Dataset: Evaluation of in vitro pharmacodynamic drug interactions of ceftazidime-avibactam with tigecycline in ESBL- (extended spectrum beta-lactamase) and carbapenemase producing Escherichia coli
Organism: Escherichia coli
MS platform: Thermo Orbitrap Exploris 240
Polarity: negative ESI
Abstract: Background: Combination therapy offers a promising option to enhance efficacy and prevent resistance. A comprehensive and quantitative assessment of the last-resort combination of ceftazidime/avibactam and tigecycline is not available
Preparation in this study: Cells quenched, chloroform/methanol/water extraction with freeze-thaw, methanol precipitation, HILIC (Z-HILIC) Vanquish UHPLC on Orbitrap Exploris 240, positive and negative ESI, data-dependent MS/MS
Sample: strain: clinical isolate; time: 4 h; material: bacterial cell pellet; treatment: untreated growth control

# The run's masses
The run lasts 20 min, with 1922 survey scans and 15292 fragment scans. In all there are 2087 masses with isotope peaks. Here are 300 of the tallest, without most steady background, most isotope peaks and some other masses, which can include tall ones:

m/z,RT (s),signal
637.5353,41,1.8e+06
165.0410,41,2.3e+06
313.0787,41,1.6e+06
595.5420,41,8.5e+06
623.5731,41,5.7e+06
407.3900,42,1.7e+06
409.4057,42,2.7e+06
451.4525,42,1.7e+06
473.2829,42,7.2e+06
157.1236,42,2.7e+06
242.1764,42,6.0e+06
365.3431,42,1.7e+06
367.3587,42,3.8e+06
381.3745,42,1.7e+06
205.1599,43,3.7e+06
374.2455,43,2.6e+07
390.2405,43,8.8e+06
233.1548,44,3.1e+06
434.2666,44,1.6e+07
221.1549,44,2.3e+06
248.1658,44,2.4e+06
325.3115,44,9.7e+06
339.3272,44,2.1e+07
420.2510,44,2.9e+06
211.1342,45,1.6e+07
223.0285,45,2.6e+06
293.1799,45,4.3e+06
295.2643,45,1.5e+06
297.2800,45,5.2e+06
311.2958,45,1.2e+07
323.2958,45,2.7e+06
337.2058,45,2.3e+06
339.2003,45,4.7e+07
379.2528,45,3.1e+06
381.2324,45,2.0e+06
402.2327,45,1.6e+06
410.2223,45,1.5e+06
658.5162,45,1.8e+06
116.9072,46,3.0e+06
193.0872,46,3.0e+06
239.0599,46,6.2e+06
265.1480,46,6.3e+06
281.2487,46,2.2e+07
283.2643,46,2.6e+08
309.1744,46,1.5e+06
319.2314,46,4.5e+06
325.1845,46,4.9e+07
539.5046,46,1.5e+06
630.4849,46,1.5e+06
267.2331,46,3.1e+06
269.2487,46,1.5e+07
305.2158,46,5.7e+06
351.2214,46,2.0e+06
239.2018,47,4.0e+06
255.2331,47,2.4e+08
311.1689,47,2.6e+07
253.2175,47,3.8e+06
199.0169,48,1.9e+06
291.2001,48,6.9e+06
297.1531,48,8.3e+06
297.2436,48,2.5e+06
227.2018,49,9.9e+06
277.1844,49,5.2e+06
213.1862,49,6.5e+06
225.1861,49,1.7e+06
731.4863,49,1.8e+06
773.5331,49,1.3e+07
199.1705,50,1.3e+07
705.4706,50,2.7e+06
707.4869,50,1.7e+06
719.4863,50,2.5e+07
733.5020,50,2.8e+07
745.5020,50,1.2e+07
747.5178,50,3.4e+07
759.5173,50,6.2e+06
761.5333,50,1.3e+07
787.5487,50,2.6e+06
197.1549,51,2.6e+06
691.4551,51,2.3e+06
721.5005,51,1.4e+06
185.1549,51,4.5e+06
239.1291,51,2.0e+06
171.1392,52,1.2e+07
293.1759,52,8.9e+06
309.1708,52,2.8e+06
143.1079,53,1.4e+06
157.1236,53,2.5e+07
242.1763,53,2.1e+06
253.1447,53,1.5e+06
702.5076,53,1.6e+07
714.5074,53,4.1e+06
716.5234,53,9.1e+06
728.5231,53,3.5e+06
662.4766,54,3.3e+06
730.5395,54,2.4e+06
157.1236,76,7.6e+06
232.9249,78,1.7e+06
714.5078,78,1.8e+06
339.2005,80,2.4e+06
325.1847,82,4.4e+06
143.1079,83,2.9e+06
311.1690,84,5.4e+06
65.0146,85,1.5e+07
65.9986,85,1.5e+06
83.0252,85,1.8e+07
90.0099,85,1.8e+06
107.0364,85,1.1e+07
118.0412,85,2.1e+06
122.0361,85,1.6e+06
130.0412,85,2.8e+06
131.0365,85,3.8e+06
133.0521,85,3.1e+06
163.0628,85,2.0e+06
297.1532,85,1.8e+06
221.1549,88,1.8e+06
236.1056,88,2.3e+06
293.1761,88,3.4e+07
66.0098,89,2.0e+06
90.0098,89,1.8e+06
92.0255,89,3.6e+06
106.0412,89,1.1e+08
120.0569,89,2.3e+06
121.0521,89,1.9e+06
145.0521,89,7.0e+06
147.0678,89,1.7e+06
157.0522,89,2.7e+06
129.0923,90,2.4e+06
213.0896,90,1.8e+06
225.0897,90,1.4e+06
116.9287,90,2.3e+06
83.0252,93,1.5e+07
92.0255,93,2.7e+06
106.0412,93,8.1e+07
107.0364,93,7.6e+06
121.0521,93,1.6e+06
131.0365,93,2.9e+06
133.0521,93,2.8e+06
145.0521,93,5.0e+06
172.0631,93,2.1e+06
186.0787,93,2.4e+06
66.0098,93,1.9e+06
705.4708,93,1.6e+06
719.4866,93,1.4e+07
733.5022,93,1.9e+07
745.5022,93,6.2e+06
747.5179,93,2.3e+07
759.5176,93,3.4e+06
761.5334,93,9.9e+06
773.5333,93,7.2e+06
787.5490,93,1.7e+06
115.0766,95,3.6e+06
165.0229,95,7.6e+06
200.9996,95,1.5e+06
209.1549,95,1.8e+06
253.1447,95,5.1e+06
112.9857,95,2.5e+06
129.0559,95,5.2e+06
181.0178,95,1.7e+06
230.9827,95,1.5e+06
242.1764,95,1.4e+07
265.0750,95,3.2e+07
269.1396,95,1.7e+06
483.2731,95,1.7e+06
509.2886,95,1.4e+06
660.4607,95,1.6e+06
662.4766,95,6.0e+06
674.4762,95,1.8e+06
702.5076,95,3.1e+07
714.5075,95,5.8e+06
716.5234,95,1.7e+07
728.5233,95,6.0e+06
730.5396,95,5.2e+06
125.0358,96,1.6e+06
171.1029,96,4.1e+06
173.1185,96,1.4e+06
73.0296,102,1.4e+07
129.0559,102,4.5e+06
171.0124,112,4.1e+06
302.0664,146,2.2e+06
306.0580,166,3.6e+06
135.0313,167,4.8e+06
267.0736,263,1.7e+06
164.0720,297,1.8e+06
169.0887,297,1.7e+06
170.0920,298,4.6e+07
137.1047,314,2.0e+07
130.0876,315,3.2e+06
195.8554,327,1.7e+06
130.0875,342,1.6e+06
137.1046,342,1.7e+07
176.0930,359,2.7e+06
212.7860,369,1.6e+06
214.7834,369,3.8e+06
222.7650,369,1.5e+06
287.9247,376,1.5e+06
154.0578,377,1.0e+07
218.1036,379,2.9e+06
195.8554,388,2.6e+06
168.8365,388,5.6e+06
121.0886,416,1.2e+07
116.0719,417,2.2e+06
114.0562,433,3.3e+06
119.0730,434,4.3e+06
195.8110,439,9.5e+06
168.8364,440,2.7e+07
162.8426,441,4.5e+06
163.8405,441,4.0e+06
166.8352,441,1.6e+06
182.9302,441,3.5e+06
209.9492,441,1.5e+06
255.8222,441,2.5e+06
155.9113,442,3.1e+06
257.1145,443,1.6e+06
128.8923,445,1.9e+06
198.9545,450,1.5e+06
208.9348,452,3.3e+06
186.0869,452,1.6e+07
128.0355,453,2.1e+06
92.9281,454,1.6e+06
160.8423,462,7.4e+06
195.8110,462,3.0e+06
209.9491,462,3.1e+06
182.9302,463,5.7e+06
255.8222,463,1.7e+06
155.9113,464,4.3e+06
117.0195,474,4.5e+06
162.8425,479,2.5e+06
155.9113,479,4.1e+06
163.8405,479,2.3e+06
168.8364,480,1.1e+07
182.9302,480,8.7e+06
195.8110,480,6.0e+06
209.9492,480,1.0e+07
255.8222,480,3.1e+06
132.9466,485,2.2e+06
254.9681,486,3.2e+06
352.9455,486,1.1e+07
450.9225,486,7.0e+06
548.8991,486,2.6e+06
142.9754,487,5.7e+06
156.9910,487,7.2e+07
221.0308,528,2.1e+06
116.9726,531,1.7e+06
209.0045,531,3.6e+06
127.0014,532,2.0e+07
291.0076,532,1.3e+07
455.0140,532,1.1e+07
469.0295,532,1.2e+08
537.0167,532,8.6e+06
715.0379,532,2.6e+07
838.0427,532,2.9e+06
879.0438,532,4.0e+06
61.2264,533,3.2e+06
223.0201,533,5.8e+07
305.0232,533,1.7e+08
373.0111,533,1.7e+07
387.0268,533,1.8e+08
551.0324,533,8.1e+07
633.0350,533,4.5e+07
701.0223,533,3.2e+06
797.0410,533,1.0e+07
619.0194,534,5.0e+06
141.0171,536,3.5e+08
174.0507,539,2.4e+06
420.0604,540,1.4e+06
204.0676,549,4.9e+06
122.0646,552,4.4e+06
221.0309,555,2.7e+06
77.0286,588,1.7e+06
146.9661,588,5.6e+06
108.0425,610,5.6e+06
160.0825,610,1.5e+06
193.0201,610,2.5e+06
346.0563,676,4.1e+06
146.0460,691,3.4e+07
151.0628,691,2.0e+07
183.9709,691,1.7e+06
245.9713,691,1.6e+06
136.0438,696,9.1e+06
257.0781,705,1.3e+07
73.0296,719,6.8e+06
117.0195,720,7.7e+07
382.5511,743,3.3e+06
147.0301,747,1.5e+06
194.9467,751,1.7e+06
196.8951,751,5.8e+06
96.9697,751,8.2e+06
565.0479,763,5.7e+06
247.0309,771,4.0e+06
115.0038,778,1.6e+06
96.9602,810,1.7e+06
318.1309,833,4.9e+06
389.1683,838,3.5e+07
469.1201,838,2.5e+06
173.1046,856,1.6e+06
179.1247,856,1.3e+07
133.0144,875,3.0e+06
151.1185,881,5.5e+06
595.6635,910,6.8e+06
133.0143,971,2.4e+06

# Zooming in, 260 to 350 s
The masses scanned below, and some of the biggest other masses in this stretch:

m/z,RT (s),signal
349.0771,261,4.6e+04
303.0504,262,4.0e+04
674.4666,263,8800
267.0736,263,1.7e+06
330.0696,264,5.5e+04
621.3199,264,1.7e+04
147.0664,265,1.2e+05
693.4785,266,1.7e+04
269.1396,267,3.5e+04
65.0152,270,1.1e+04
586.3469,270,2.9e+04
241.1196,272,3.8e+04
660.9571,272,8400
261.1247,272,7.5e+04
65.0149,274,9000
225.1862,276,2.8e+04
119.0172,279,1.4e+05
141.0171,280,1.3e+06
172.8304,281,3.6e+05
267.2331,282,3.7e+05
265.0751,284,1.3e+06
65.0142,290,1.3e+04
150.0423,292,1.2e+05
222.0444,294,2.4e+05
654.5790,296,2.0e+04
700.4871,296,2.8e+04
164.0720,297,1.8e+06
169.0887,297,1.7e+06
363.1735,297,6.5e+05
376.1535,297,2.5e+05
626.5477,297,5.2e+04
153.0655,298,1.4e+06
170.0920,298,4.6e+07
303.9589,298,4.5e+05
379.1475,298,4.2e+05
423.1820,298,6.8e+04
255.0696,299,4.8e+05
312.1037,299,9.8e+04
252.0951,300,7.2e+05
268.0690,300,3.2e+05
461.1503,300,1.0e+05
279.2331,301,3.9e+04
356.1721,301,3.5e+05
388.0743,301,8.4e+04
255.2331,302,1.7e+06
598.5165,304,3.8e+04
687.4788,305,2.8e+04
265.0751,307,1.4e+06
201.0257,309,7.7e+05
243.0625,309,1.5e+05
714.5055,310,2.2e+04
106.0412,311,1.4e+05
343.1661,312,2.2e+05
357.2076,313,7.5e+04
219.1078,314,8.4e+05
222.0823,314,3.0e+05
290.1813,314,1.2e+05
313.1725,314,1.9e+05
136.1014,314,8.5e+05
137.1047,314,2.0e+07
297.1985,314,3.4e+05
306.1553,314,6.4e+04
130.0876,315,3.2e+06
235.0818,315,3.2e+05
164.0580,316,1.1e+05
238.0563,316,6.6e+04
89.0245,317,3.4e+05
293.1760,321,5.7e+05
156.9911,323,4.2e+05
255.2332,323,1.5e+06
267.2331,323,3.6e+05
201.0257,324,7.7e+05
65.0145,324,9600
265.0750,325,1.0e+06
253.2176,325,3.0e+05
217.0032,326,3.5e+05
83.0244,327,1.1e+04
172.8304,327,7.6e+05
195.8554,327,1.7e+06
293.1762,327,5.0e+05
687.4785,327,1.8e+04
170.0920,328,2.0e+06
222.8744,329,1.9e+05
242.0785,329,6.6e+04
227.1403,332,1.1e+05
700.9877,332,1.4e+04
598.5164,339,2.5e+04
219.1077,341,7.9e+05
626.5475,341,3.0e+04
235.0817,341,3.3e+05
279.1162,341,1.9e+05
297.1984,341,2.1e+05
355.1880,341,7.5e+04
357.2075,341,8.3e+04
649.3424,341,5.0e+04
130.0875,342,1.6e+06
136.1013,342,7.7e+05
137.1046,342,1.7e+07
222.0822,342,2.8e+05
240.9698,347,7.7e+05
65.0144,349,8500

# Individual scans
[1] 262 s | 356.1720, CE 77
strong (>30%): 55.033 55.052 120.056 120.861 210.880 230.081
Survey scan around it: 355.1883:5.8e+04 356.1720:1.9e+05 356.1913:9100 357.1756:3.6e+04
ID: Tentative composition C17H26NO7-. A better scan would help confirm this. Much of the strong signal is not assigned to this ion.

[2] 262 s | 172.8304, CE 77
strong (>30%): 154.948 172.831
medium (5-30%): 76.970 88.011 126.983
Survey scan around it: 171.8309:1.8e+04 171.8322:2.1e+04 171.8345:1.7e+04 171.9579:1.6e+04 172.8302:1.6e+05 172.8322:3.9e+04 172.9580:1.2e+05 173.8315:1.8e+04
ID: Likely inorganic or metal-containing ion. Estimated probability 0.65. The spectrum may be mixed.

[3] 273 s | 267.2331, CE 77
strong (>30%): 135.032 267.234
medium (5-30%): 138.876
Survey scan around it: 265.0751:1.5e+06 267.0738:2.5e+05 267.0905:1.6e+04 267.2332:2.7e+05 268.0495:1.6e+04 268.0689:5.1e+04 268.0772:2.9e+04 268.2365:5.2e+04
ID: Composition C17H31O2-; not identified further. A better scan would help confirm this. Much of the strong signal is not assigned to this ion. The spectrum may be mixed.

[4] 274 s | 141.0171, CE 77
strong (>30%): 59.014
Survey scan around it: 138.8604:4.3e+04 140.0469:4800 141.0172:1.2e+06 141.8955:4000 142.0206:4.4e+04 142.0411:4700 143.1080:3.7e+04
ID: Tentative composition C4H6NaO4-. Another ion of the same compound would help confirm this. Estimated probability 0.80.

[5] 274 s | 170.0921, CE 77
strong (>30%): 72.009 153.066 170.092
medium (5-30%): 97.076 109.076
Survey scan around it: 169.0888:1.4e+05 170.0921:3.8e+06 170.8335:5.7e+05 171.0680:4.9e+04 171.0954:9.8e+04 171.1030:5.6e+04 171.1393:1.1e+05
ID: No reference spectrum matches. No confident formula. Neutral losses: NH3 to 153.066.

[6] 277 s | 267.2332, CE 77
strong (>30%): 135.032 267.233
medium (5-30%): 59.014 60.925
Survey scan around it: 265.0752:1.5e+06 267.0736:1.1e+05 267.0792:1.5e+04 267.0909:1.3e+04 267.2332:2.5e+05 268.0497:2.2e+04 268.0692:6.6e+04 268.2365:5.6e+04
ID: Composition C17H31O2-; not identified further. A better scan would help confirm this.

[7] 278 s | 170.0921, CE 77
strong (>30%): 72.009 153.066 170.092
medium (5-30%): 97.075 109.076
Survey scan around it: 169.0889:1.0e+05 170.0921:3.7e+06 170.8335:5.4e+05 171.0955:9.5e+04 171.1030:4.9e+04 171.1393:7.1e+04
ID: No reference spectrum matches. No confident formula. Neutral losses: NH3 to 153.066.

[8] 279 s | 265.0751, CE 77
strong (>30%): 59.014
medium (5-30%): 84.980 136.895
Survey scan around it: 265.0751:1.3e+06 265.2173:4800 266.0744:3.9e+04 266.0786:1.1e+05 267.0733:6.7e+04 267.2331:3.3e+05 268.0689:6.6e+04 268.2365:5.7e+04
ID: Tentative composition C10H17O6S-. Estimated probability 0.71.

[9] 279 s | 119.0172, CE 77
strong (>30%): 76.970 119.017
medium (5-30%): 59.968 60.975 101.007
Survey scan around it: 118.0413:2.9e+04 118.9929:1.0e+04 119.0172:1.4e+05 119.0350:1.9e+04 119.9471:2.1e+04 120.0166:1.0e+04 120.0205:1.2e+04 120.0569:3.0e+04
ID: Tentative composition C4H7O2S-. Estimated probability 0.51.

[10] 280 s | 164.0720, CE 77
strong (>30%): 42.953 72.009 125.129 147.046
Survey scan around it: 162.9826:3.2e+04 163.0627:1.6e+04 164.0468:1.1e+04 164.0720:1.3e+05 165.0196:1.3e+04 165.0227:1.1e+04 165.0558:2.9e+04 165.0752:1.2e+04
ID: Tentatively Phenylalanine, NC(Cc1ccccc1)C(=O)O or a related isomer (C9H11NO2, [M-H]-). Estimated probability 0.52.
Structure candidates for C9H11NO2 [M-H]-, most likely first:
48% Phenylalanine, NC(Cc1ccccc1)C(=O)O
52% none of these

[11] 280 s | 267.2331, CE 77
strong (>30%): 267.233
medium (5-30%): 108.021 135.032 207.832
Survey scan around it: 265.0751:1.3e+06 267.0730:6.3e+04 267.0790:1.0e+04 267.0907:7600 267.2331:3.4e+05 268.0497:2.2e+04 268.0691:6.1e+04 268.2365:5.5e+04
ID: Composition C17H31O2-; not identified further. A better scan would help confirm this.

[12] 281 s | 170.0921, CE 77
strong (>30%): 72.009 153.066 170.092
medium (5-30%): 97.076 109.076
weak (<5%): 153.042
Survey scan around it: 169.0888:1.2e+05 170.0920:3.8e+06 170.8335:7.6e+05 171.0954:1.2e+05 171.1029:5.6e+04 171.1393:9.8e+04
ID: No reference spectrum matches. No confident formula. Neutral losses: NH3 to 153.066.

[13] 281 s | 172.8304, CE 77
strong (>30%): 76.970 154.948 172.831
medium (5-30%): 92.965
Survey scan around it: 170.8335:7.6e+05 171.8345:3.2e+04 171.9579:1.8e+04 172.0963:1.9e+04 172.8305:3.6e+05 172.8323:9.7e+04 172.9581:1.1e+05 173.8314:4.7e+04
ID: Likely inorganic or metal-containing ion. Estimated probability 0.80.

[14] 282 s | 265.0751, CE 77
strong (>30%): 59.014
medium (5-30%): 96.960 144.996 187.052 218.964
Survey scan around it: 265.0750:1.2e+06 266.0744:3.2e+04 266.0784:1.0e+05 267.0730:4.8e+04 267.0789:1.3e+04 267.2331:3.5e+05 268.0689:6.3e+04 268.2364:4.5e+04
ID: Tentative composition C10H17O6S-. Estimated probability 0.69.

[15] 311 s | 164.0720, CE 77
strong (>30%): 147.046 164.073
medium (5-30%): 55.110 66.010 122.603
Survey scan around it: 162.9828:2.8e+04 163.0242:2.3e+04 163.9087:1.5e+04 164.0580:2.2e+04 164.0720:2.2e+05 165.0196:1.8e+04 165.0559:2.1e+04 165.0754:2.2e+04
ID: C9H10NO2-; most likely C9H11NO2 as [M-H]-. No structure assigned. A better scan would help confirm this. Estimated probability 0.81.
Structure candidates for C9H11NO2 [M-H]-, most likely first:
32% Phenylalanine, NC(Cc1ccccc1)C(=O)O
68% none of these

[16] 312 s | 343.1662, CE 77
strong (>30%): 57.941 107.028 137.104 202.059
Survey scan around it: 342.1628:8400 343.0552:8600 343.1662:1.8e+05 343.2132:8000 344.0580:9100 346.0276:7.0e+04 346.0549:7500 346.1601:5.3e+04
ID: Tentative composition C19H23N2O4-. Much of the strong signal is not assigned to this ion.

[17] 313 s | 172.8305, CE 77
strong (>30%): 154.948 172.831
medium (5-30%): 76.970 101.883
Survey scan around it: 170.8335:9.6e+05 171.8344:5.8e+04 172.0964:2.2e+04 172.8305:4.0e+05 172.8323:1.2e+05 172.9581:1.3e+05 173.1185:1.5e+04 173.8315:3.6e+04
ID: Likely inorganic or metal-containing ion. A better scan would help confirm this. Estimated probability 0.78.

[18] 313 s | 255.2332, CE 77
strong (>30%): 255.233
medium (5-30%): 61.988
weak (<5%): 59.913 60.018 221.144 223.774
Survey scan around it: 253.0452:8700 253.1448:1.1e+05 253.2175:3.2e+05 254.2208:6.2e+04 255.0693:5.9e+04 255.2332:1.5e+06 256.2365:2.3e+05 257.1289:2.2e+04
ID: Tentative composition C16H31O2-.

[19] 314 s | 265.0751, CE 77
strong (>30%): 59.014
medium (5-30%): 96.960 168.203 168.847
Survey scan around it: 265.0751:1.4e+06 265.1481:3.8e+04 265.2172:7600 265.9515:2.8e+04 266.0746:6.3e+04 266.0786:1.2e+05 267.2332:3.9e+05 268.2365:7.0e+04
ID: Tentative composition C10H17O6S-. Estimated probability 0.88.

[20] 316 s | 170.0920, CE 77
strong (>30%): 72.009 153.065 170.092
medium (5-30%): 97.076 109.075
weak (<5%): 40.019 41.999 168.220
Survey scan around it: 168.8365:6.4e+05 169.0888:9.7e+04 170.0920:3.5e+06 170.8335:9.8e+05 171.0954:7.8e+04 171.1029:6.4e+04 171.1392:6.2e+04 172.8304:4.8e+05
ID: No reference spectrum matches. No confident formula. Neutral losses: NH3 to 153.065.

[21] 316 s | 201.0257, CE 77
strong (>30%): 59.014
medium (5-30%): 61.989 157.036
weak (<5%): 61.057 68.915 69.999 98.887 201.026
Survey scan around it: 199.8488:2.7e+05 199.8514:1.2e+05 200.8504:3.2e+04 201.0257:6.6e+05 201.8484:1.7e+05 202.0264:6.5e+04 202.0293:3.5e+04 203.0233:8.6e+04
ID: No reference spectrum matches. Tentative formulas, best first: C5H13O4S2-, score 0.09.

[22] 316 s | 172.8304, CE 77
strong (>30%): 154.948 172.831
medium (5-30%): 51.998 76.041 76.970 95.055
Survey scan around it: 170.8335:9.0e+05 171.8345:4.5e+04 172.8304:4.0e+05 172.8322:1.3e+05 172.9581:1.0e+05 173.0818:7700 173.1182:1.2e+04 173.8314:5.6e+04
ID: Likely inorganic or metal-containing ion. A better scan would help confirm this. Estimated probability 0.78.

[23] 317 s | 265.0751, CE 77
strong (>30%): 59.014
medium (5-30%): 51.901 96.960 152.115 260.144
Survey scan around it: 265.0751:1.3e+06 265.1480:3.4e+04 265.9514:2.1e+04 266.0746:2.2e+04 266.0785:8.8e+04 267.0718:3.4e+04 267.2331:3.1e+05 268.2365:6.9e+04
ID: Tentative composition C10H17O6S-. Estimated probability 0.75.

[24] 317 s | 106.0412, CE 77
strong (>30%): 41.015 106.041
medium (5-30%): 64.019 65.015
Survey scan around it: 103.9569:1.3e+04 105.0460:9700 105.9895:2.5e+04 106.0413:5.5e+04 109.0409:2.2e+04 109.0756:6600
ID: Composition C5H4N3-; not identified further. Estimated probability 1.00.

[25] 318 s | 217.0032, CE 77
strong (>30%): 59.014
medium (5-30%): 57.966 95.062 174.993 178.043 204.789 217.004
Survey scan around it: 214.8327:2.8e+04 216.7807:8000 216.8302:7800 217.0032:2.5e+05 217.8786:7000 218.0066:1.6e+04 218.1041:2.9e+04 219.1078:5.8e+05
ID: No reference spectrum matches. Tentative formulas, best first: C4H11O6P2-, score 0.29; C5H5N4O4S-, score 0.09. Neutral losses: C2H2O to 174.993.

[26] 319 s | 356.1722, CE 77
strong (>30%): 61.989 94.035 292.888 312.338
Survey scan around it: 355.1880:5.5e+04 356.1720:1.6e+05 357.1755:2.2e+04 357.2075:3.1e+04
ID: Tentative composition C17H26NO7-. A better scan would help confirm this. Much of the strong signal is not assigned to this ion.

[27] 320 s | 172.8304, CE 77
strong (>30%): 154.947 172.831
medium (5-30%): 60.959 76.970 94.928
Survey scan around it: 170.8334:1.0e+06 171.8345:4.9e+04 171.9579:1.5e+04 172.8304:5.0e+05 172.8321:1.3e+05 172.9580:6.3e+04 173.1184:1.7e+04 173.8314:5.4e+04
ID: Likely inorganic or metal-containing ion. Estimated probability 0.80.

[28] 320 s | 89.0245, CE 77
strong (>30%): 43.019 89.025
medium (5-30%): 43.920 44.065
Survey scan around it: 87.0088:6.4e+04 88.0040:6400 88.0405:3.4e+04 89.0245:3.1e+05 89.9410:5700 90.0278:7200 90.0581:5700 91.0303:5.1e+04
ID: Composition C3H5O3-; not identified further. Estimated probability 1.00.

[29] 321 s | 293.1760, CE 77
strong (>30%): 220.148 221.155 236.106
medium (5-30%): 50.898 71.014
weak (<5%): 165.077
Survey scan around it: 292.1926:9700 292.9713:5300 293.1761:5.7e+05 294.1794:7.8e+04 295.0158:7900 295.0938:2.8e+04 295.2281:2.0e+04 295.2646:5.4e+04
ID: Level 4: C17H25O4-.

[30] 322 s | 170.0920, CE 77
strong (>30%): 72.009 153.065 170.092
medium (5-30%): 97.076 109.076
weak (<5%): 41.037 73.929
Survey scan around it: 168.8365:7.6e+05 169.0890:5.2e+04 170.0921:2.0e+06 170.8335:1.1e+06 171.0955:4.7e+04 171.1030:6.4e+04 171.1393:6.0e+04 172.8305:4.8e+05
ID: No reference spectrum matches. No confident formula. Neutral losses: NH3 to 153.065.

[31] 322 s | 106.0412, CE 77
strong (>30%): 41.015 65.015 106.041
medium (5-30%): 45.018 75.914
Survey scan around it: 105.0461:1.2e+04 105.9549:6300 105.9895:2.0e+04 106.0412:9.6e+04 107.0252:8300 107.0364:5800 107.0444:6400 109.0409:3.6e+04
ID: C5H4N3-; most likely C5H5N3 as [M-H]-. No structure assigned. Estimated probability 0.88.

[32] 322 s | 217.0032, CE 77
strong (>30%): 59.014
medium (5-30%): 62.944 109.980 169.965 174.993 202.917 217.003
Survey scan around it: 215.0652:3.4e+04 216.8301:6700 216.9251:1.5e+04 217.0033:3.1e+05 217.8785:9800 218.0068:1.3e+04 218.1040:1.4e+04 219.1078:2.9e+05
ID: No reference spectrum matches. Tentative formulas, best first: C4H11O6P2-, score 0.44. Neutral losses: C2H2O to 174.993.

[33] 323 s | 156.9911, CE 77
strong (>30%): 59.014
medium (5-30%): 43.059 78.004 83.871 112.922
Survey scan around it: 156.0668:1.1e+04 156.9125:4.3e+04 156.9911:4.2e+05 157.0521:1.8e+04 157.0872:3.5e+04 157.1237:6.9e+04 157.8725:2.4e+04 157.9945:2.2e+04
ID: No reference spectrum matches. No confident formula. Neutral losses: H3PO4 to 59.014.

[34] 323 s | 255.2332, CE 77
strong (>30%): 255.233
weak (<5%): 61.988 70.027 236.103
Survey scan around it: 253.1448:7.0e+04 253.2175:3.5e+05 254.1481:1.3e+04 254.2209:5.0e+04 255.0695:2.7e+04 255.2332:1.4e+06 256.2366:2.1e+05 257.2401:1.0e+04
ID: Composition C16H31O2-; not identified further.

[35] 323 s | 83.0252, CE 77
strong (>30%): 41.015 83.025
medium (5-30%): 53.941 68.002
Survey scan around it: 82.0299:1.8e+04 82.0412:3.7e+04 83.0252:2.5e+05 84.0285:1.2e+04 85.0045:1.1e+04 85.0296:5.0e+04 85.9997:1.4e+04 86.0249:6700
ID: C3H3N2O-; most likely C3H4N2O as [M-H]-. No structure assigned. Estimated probability 0.81.
Structure candidates for C3H4N2O [M-H]-, most likely first:
28% 1,3-Dihydroimidazol-2-one, O=c1[nH]cc[nH]1
5% Cyanoacetamide, N#CCC(N)=O
67% none of these

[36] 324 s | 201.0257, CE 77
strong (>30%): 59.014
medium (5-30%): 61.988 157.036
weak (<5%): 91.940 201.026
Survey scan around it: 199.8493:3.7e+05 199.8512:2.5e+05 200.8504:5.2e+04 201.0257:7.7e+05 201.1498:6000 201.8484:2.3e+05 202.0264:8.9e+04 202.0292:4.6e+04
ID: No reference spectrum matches. Tentative formulas, best first: C5H13O4S2-, score 0.19.

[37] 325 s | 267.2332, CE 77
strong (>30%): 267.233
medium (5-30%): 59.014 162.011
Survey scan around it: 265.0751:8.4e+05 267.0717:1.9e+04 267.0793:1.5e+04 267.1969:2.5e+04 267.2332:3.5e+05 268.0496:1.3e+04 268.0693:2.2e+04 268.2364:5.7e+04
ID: Tentative composition C17H31O2-. A better scan would help confirm this. Estimated probability 0.75.

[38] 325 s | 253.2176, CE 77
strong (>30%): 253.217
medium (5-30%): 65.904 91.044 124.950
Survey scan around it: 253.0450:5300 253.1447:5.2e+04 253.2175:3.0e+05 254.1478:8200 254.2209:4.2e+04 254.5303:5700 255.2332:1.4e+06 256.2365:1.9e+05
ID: Composition C16H29O2-; not identified further.

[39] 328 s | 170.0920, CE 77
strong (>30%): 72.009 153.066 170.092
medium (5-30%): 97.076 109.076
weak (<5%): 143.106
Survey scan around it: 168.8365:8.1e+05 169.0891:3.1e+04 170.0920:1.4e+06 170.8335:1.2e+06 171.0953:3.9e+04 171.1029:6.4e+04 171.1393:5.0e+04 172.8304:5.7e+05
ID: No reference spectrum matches. No confident formula. Neutral losses: NH3 to 153.066.

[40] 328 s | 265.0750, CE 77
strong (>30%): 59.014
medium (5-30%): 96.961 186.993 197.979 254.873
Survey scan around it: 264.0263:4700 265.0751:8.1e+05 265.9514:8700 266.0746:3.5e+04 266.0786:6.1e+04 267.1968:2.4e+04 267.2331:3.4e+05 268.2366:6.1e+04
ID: Tentative composition C10H17O6S-. Estimated probability 0.83.

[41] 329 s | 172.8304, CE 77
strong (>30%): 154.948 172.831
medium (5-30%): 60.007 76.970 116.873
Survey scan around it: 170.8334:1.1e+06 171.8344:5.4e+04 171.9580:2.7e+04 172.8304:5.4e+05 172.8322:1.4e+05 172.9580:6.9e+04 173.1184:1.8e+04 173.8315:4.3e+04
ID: Likely inorganic or metal-containing ion. Estimated probability 0.80.

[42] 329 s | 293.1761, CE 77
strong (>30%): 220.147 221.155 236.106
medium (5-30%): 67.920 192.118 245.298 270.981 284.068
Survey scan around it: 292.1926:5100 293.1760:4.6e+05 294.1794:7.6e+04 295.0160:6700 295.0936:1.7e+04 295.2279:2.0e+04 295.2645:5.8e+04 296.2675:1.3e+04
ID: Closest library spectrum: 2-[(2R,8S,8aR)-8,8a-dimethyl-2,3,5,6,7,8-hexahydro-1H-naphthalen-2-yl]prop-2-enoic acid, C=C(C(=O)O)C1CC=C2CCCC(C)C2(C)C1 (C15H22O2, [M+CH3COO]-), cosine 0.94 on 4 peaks; too weak to name it. Tentative formulas, best first: C17H25O4-, score 0.87. If right, neutral C15H22O2, [M+CH3COO]-.

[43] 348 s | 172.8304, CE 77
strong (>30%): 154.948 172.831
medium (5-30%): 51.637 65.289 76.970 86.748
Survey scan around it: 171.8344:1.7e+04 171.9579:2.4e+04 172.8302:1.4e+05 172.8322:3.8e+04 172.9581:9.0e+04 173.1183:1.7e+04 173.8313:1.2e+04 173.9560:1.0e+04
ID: Likely inorganic or metal-containing ion. A better scan would help confirm this. Estimated probability 0.78. The spectrum may be mixed.

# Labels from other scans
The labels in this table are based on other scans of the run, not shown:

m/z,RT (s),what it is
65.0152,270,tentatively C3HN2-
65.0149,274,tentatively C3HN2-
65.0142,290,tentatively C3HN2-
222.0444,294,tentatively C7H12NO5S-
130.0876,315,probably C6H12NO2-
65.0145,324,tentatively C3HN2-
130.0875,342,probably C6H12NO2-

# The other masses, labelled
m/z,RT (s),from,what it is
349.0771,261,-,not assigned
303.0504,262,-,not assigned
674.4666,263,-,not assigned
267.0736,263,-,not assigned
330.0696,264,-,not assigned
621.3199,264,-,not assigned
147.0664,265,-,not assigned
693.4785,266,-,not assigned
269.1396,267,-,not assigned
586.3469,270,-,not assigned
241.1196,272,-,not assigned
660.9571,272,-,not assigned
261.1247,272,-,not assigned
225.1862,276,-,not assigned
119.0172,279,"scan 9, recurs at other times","tentatively C4H7O2S- (perhaps background, or a peak's tail)"
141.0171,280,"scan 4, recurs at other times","tentatively C4H6NaO4- (perhaps background, or a peak's tail)"
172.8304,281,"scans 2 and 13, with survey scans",probably an isotope peak of 170.8335
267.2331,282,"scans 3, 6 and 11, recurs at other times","probably C17H31O2- (the spectrum may be mixed) (perhaps background, or a peak's tail)"
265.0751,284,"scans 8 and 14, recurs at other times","tentatively C10H17O6S- (perhaps background, or a peak's tail)"
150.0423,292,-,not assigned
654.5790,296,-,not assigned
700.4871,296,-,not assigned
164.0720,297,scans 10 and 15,"tentatively Phenylalanine or an isomer, C9H11NO2 [M-H]-"
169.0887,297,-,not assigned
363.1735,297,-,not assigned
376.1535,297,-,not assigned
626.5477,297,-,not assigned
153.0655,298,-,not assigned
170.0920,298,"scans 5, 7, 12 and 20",not assigned
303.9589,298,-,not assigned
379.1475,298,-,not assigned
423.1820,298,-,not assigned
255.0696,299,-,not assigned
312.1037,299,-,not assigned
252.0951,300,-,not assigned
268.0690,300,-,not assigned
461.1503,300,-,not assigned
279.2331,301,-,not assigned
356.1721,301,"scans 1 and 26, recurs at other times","tentatively C17H26NO7- (the spectrum may be mixed) (perhaps background, or a peak's tail)"
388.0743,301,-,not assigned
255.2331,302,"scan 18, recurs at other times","tentatively C16H31O2- (perhaps background, or a peak's tail)"
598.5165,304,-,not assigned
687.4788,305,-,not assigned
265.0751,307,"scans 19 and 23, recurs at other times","tentatively C10H17O6S- (perhaps background, or a peak's tail)"
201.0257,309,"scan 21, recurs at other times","not assigned (perhaps background, or a peak's tail)"
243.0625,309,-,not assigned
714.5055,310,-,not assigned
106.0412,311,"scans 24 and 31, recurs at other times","probably C5H5N3 [M-H]- (perhaps background, or a peak's tail)"
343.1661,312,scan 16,tentatively C19H23N2O4- (the spectrum may be mixed)
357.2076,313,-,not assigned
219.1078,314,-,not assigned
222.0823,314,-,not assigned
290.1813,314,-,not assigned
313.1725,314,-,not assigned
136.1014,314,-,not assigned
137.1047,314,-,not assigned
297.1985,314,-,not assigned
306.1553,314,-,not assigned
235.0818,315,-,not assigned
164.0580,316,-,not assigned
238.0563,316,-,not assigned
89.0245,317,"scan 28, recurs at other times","C3H5O3- (perhaps background, or a peak's tail)"
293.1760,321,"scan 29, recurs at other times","C17H25O4- (perhaps background, or a peak's tail)"
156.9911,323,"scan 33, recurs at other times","not assigned (perhaps background, or a peak's tail)"
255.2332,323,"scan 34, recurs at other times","probably C16H31O2- (perhaps background, or a peak's tail)"
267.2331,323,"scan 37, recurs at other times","tentatively C17H31O2- (perhaps background, or a peak's tail)"
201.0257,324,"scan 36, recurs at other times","not assigned (perhaps background, or a peak's tail)"
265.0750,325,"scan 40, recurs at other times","tentatively C10H17O6S- (perhaps background, or a peak's tail)"
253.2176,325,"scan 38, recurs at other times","probably C16H29O2- (perhaps background, or a peak's tail)"
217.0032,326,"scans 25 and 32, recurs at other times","not assigned (perhaps background, or a peak's tail)"
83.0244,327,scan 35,probably C3H4N2O [M-H]-
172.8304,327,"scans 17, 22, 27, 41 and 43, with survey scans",probably an isotope peak of 170.8335
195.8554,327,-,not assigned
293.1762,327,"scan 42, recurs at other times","not assigned (perhaps background, or a peak's tail)"
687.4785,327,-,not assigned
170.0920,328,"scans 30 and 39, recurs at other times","not assigned (perhaps background, or a peak's tail)"
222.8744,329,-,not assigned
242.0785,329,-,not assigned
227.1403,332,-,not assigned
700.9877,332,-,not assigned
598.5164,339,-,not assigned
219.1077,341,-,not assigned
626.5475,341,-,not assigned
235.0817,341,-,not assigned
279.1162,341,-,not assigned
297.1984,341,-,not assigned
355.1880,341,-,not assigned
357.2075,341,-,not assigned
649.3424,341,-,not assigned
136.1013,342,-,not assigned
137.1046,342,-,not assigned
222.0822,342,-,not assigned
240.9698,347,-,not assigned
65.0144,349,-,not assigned